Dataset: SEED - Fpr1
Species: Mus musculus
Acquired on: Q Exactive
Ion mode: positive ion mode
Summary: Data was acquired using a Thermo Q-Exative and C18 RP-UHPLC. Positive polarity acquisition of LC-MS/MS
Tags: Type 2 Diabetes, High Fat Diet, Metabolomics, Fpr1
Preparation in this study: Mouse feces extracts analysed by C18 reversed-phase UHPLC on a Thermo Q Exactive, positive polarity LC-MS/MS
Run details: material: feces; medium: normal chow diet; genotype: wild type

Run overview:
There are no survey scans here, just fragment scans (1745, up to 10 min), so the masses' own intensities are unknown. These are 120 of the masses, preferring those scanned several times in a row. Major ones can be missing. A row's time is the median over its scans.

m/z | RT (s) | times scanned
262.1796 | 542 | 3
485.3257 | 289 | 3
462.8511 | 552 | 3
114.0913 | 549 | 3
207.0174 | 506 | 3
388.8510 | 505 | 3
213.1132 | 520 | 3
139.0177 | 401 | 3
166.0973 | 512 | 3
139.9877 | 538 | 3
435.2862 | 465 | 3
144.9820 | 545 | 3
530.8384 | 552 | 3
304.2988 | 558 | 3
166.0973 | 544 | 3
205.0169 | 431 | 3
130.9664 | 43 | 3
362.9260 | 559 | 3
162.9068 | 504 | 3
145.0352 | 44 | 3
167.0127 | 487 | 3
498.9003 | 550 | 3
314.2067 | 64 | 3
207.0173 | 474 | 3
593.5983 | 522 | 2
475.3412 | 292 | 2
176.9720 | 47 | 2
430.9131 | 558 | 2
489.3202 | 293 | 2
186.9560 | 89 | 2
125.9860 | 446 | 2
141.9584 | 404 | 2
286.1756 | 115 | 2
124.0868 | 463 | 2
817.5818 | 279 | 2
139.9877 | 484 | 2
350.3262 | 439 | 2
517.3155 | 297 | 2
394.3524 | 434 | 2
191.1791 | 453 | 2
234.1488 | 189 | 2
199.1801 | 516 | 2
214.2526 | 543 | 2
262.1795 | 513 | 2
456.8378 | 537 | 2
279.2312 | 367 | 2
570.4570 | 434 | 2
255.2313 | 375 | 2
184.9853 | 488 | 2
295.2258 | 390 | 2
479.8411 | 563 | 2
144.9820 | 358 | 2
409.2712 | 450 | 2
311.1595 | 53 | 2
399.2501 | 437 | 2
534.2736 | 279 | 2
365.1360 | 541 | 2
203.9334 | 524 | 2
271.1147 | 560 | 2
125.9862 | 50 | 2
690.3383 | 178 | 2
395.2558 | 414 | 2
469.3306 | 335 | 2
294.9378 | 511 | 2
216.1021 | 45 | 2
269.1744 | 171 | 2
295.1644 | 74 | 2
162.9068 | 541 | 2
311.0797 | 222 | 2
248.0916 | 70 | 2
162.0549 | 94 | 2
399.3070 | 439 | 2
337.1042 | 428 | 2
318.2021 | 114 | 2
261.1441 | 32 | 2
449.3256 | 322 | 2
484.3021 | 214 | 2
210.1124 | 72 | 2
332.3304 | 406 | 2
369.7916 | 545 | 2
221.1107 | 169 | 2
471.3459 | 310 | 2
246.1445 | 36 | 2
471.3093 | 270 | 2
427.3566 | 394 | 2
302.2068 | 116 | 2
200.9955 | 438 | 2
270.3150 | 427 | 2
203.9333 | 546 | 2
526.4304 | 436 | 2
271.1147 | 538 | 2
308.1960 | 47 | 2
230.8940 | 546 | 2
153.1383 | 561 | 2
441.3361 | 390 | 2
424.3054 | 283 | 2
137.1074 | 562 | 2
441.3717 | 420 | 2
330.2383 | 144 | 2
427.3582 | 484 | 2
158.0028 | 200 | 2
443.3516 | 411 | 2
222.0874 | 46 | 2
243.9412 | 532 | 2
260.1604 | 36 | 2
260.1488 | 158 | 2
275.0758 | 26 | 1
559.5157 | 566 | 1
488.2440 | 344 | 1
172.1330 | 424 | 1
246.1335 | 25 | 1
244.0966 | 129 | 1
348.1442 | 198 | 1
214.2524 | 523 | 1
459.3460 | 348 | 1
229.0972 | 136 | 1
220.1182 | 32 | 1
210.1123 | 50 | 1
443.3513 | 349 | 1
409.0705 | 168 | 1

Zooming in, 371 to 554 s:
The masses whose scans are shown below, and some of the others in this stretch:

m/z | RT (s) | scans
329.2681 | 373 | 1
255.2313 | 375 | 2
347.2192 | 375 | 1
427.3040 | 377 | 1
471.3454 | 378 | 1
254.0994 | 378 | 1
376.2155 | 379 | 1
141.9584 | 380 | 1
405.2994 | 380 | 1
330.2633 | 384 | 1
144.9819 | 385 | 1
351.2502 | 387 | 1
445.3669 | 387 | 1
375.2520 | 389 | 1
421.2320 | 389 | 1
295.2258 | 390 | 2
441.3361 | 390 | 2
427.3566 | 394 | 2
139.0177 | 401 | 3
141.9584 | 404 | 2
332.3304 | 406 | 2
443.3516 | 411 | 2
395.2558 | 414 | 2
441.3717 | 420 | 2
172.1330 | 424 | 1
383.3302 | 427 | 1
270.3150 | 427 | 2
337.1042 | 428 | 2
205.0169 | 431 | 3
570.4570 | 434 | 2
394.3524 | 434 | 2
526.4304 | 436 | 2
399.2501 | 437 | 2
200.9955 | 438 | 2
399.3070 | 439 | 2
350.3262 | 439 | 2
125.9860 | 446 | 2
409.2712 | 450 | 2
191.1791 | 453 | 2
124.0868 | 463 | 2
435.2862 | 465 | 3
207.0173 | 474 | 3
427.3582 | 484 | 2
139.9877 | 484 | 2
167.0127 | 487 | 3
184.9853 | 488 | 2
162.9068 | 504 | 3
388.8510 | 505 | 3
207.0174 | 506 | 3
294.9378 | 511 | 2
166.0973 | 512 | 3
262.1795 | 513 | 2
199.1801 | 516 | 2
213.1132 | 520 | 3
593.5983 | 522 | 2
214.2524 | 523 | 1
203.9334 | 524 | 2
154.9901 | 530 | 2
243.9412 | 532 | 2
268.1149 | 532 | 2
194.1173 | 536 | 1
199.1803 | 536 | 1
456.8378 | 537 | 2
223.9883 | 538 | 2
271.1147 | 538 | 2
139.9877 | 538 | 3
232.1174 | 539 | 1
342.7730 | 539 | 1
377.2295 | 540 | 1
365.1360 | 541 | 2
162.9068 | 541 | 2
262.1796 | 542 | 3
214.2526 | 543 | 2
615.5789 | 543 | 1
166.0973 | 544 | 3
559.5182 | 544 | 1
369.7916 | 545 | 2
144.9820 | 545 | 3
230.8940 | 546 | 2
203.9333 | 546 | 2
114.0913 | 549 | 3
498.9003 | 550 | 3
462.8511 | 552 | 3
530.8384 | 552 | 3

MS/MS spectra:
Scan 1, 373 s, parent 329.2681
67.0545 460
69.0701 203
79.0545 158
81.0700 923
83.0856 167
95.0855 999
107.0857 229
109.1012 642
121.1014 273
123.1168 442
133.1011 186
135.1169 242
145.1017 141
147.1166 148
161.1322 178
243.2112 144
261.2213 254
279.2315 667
Likely formula C19H36O4 ([M+H]+, ion C19H37O4+).
Annotated peaks: 279.2315 C18H31O2+; 261.2213 C18H29O+; 243.2112 C18H27+; 161.1322 C12H17+; 147.1166 C11H15+; 145.1017 C11H13+; 135.1169 C10H15+; 133.1011 C10H13+; 123.1168 C9H15+; 121.1014 C9H13+; 109.1012 C8H13+; 107.0857 C8H11+; 95.0855 C7H11+; 83.0856 C6H11+; 81.0700 C6H9+; 79.0545 C6H7+; 69.0701 C5H9+; 67.0545 C5H7+

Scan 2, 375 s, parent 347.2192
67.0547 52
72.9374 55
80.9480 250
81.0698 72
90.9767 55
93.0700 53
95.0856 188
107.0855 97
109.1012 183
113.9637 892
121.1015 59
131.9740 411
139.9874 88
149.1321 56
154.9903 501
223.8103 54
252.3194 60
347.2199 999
The ion is C19H32NaO4+. This ion alone may not settle the call. Some main peaks are unassigned, so the spectrum may be mixed.

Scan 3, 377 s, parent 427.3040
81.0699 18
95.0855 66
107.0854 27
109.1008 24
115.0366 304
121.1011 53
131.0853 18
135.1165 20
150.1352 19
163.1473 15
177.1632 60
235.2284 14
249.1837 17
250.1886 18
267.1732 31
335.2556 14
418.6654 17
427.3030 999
Likely formula C22H44O6 ([M+Na]+, ion C22H44NaO6+). A better scan would help confirm this.
Annotated peaks: 427.3030 precursor; 335.2556 C19H36NaO3+ (loss of C3H8O3); 249.1837 C14H26NaO2+; 177.1632 C13H21+; 163.1473 C12H19+; 135.1165 C10H15+; 131.0853 C10H11+; 121.1011 C9H13+; 115.0366 C3H8NaO3+; 109.1008 C8H13+; 107.0854 C8H11+; 95.0855 C7H11+; 81.0699 C6H9+

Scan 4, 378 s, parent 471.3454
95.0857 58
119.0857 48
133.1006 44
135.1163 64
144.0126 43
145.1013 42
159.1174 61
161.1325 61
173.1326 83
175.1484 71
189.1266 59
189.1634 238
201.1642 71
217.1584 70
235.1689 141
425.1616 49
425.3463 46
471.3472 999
Likely formula C30H46O4 ([M+H]+, ion C30H47O4+).
Annotated peaks: 471.3472 precursor; 235.1689 C15H23O2+; 217.1584 C15H21O+; 201.1642 C15H21+; 189.1634 C14H21+; 189.1266 C13H17O+; 175.1484 C13H19+; 173.1326 C13H17+; 161.1325 C12H17+; 159.1174 C12H15+; 145.1013 C11H13+; 135.1163 C10H15+; 133.1006 C10H13+; 119.0857 C9H11+; 95.0857 C7H11+
Possible structures for C30H46O4 [M+H]+ (probability): enoxolone, CC1(C(=O)O)CCC2(C)CCC3(C)C(=CC(=O)C4C5(C)CCC(O)C(C)(C)C5CCC43C)C2C1 (48%); Gypsogenin, CC1(C)CCC2(C(=O)O)CCC3(C)C(=CCC4C5(C)CCC(O)C(C)(C=O)C5CCC43C)C2C1 (8%); Koetjapic acid, C=C(C)C1CCC2(C)C(CC=C3C4CC(C)(C(=O)O)CCC4(C)CCC32C)C1(C)CCC(=O)O (8%); Lantanolic acid, CC1(C)CCC2(C(=O)O)CCC3(C)C(=CCC4C56CCC(O)(OC5)C(C)(C)C6CCC43C)C2C1 (4%); something else (32%)

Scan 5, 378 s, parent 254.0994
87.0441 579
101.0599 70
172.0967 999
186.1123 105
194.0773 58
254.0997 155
Tentatively 2-[acetyl(2-acetyloxyethyl)amino]ethyl acetate, CC(=O)OCCN(CCOC(C)=O)C(C)=O (C10H17NO5, [M+Na]+).
Annotated peaks: 254.0997 precursor; 186.1123 C9H16NO3+ (loss of CHNaO2); 172.0967 C8H14NO3+ (loss of C2H3NaO2); 101.0599 C5H9O2+; 87.0441 C4H7O2+
Possible structures for C10H17NO5 [M+Na]+ (probability): 2-[acetyl(2-acetyloxyethyl)amino]ethyl acetate, CC(=O)OCCN(CCOC(C)=O)C(C)=O (65%); something else (35%)

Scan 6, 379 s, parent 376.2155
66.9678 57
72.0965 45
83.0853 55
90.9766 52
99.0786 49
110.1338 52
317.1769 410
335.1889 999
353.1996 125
Low-mass fragments fit 83.0853 C6H11+. Formula candidates: C18H34NO5S+ 0.12. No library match.

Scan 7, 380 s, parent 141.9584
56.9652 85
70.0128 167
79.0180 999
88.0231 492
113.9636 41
Likely inorganic or metal-containing ion. A better scan would help confirm this.

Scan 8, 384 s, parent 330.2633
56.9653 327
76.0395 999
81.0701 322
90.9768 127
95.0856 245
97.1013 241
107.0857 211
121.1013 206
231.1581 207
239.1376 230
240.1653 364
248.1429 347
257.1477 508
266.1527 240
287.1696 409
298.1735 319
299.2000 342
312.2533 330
Likely formula C18H35NO4 ([M+H]+, ion C18H36NO4+).

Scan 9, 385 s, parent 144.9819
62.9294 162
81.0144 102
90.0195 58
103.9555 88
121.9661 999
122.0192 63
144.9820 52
Likely inorganic or metal-containing ion. A better scan would help confirm this.

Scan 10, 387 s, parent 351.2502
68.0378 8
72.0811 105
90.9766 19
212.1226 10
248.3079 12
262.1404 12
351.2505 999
The ion is C19H36NaO4+. This ion alone may not settle the call.

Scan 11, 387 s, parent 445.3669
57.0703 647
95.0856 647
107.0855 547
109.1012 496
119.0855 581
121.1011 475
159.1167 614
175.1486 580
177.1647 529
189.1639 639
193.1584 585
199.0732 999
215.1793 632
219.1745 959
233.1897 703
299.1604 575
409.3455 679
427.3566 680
Likely formula C29H48O3 ([M+H]+, ion C29H49O3+).
Annotated peaks: 427.3566 C29H47O2+ (loss of H2O); 409.3455 C29H45O+ (loss of 2 H2O); 233.1897 C16H25O+; 219.1745 C15H23O+; 215.1793 C16H23+; 193.1584 C13H21O+; 189.1639 C14H21+; 177.1647 C13H21+; 175.1486 C13H19+; 159.1167 C12H15+; 121.1011 C9H13+; 119.0855 C9H11+; 109.1012 C8H13+; 107.0855 C8H11+; 95.0856 C7H11+; 57.0703 C4H9+

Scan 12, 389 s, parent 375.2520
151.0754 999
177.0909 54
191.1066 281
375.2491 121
Tentatively CC(=CCCC1(C)CCc2cc(O)c(C)c(C)c2O1)CCCC(C)C(=O)O (C23H34O4, [M+H]+).
Annotated peaks: 375.2491 precursor; 191.1066 C12H15O2+; 177.0909 C11H13O2+; 151.0754 C9H11O2+
Possible structures for C23H34O4 [M+H]+ (probability): CC(=CCCC1(C)CCc2cc(O)c(C)c(C)c2O1)CCCC(C)C(=O)O (58%); something else (42%)

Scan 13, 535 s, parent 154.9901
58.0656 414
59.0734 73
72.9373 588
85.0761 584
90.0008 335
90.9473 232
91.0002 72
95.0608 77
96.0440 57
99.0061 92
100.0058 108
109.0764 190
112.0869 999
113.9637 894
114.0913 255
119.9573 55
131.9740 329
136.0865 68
Likely iron adduct ion: FeC4H7N2O+.

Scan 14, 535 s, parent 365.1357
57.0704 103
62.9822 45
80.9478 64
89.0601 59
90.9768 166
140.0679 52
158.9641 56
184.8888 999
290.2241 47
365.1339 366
Low-mass fragments fit 89.0601 C4H9O2+, 57.0704 C4H9+. No confident formula. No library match.

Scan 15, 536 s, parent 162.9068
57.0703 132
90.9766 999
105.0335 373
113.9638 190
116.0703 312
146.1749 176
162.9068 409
Likely inorganic or metal-containing ion. A better scan would help confirm this.

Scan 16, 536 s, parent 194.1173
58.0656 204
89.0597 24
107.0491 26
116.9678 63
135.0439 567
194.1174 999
Tentatively (4-carboxyphenyl)methyl-trimethylazanium, C[N+](C)(C)Cc1ccc(C(=O)O)cc1 (C11H16NO2, [M]+).
Annotated peaks: 194.1174 precursor; 135.0439 C8H7O2+ (loss of C3H9N); 107.0491 C7H7O+ (loss of C4H9NO); 58.0656 C3H8N+
Possible structures for C11H16NO2 [M]+ (probability): (4-carboxyphenyl)methyl-trimethylazanium, C[N+](C)(C)Cc1ccc(C(=O)O)cc1 (57%); (3-carboxyphenyl)methyl-trimethylazanium, C[N+](C)(C)Cc1cccc(C(=O)O)c1 (6%); something else (37%)

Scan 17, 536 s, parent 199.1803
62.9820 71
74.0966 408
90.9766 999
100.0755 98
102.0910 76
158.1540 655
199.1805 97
Ion formula probably C11H23N2O+.
Annotated peaks: 199.1805 precursor; 158.1540 C9H20NO+ (loss of C2H3N); 102.0910 C5H12NO+ (loss of C6H11N); 100.0755 C5H10NO+ (loss of C6H13N); 74.0966 C4H12N+

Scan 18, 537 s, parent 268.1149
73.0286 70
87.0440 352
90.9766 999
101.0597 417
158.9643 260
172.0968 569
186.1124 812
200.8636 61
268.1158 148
Low-mass fragments fit 101.0597 C5H9O2+, 87.0440 C4H7O2+, 73.0286 C3H5O2+. No confident formula. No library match.

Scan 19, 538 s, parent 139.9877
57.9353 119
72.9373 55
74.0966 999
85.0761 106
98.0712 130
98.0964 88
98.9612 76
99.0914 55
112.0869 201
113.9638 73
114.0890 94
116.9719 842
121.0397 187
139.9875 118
No confident formula. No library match.

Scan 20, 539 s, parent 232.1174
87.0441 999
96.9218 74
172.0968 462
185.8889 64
Tentatively 2-[acetyl(2-acetyloxyethyl)amino]ethyl acetate, CC(=O)OCCN(CCOC(C)=O)C(C)=O (C10H17NO5, [M+H]+).
Annotated peaks: 172.0968 C8H14NO3+ (loss of C2H4O2); 87.0441 C4H7O2+
Possible structures for C10H17NO5 [M+H]+ (probability): 2-[acetyl(2-acetyloxyethyl)amino]ethyl acetate, CC(=O)OCCN(CCOC(C)=O)C(C)=O (50%); something else (50%)

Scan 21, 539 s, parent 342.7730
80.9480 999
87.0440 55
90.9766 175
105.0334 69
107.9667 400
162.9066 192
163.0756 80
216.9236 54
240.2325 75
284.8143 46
Likely inorganic or metal-containing ion.

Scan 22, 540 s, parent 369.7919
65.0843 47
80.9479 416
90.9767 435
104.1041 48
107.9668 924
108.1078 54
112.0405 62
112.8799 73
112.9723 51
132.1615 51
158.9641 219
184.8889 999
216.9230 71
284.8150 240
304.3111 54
Likely inorganic or metal-containing ion.

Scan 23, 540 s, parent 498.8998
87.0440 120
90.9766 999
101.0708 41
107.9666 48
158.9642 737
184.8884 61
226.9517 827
Likely salt cluster ion.

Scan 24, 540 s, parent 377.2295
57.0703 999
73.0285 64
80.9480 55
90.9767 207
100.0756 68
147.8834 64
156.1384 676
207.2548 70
Low-mass fragments fit 156.1384 C9H18NO+, 73.0285 C3H5O2+, 57.0703 C4H9+. No confident formula. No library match.

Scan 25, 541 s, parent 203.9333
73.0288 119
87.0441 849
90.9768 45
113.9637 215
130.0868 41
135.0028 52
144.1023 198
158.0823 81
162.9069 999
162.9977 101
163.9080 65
No confident formula. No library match.

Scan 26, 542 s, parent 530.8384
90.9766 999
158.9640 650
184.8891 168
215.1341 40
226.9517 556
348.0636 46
Likely salt cluster ion: C5H9O12Cl2Na7K+.

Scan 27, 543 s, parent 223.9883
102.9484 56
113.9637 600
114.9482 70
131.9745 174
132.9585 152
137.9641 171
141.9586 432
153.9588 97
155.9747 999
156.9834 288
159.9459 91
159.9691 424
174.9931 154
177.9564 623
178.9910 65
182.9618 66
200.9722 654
Likely inorganic or metal-containing ion.

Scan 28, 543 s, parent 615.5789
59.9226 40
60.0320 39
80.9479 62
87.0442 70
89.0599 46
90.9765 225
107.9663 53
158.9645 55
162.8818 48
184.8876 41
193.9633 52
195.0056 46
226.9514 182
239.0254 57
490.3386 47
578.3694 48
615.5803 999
Likely inorganic or metal-containing ion.

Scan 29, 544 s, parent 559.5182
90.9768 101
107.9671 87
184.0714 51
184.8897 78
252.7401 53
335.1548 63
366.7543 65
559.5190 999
Likely inorganic or metal-containing ion.

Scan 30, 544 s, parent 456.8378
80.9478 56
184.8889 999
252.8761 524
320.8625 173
Likely inorganic or metal-containing ion.

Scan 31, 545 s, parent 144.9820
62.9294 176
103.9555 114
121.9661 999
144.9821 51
Likely inorganic or metal-containing ion.

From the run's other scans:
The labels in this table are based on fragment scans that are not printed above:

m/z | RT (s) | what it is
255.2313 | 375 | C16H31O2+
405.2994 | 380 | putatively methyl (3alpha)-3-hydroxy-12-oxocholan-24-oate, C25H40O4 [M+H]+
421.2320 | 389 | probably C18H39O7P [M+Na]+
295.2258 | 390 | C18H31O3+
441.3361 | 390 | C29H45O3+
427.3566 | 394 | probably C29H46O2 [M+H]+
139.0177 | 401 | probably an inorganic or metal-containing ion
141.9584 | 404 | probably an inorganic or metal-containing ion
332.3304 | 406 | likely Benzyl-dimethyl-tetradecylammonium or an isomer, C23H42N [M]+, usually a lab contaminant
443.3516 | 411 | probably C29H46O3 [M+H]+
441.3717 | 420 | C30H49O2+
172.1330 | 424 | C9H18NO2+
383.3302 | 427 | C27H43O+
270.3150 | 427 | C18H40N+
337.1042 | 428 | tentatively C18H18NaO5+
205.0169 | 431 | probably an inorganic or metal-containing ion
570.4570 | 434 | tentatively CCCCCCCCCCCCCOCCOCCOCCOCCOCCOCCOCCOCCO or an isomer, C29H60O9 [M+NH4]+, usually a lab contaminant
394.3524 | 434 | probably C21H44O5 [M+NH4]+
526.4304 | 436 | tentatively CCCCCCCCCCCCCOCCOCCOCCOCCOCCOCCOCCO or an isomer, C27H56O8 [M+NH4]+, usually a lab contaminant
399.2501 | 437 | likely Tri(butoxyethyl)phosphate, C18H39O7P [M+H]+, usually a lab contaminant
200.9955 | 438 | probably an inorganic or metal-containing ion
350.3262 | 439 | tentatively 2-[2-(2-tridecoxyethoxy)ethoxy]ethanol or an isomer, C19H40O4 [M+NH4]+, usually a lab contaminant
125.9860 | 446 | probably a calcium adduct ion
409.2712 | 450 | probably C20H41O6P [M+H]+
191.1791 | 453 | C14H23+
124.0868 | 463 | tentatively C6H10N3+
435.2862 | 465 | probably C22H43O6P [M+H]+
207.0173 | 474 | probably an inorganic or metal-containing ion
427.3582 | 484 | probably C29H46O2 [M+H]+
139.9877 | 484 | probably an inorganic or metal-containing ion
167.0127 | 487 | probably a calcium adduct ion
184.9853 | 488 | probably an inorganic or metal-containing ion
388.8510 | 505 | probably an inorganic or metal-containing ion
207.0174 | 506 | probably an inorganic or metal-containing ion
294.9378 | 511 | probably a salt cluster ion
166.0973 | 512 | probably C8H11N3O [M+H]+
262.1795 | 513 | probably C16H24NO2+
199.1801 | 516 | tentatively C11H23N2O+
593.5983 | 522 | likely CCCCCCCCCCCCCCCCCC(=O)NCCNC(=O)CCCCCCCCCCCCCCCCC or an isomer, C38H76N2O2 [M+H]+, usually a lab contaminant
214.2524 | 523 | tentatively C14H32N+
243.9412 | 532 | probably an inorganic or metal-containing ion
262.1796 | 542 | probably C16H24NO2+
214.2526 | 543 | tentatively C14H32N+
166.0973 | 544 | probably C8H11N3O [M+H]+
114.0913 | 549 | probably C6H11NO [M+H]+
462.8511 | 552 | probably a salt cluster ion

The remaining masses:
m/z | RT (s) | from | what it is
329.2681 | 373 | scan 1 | probably C19H36O4 [M+H]+
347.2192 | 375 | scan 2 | probably C19H32NaO4+ (the spectrum may be mixed)
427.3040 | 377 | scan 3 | probably C22H44O6 [M+Na]+
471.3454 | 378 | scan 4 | probably C30H46O4 [M+H]+
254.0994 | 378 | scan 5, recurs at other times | tentatively 2-[acetyl(2-acetyloxyethyl)amino]ethyl acetate, C10H17NO5 [M+Na]+, usually a lab contaminant (perhaps background, or a peak's tail)
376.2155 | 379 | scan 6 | no label
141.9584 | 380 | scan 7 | probably an inorganic or metal-containing ion
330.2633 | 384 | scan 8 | probably C18H35NO4 [M+H]+
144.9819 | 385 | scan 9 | probably an inorganic or metal-containing ion
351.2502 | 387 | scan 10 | probably C19H36NaO4+
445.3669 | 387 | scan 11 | probably C29H48O3 [M+H]+
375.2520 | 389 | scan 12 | tentatively CC(=CCCC1(C)CCc2cc(O)c(C)c(C)c2O1)CCCC(C)C(=O)O, C23H34O4 [M+H]+
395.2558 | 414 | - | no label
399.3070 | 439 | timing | probably [M+Na]+ of the molecule that gives 394.3524 (C21H44O5)
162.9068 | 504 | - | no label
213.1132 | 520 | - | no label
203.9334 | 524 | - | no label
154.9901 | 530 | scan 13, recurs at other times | probably an iron adduct ion (perhaps background, or a peak's tail)
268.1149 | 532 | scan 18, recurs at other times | no label (perhaps background, or a peak's tail)
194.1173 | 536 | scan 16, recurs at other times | tentatively (4-carboxyphenyl)methyl-trimethylazanium, C11H16NO2 [M]+, usually a lab contaminant (perhaps background, or a peak's tail)
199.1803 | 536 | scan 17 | tentatively C11H23N2O+
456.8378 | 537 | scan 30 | probably an inorganic or metal-containing ion
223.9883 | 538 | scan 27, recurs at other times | probably an inorganic or metal-containing ion (perhaps background, or a peak's tail)
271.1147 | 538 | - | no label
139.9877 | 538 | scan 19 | no label
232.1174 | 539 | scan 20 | tentatively 2-[acetyl(2-acetyloxyethyl)amino]ethyl acetate, C10H17NO5 [M+H]+, usually a lab contaminant
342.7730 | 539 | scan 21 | probably an inorganic or metal-containing ion
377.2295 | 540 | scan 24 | no label
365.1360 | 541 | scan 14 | no label
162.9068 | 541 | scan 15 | probably an inorganic or metal-containing ion
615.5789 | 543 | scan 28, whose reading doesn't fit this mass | no label
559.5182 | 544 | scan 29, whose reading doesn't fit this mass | no label
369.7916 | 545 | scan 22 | probably an inorganic or metal-containing ion
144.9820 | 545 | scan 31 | probably an inorganic or metal-containing ion
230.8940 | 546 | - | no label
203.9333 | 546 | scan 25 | no label
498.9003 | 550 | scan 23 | probably a salt cluster ion
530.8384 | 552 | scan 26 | probably a salt cluster ion

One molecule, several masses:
- At 434 s, 2 masses probably come from one molecule, C21H44O5: 394.3524 [M+NH4]+ and 399.3070 [M+Na]+.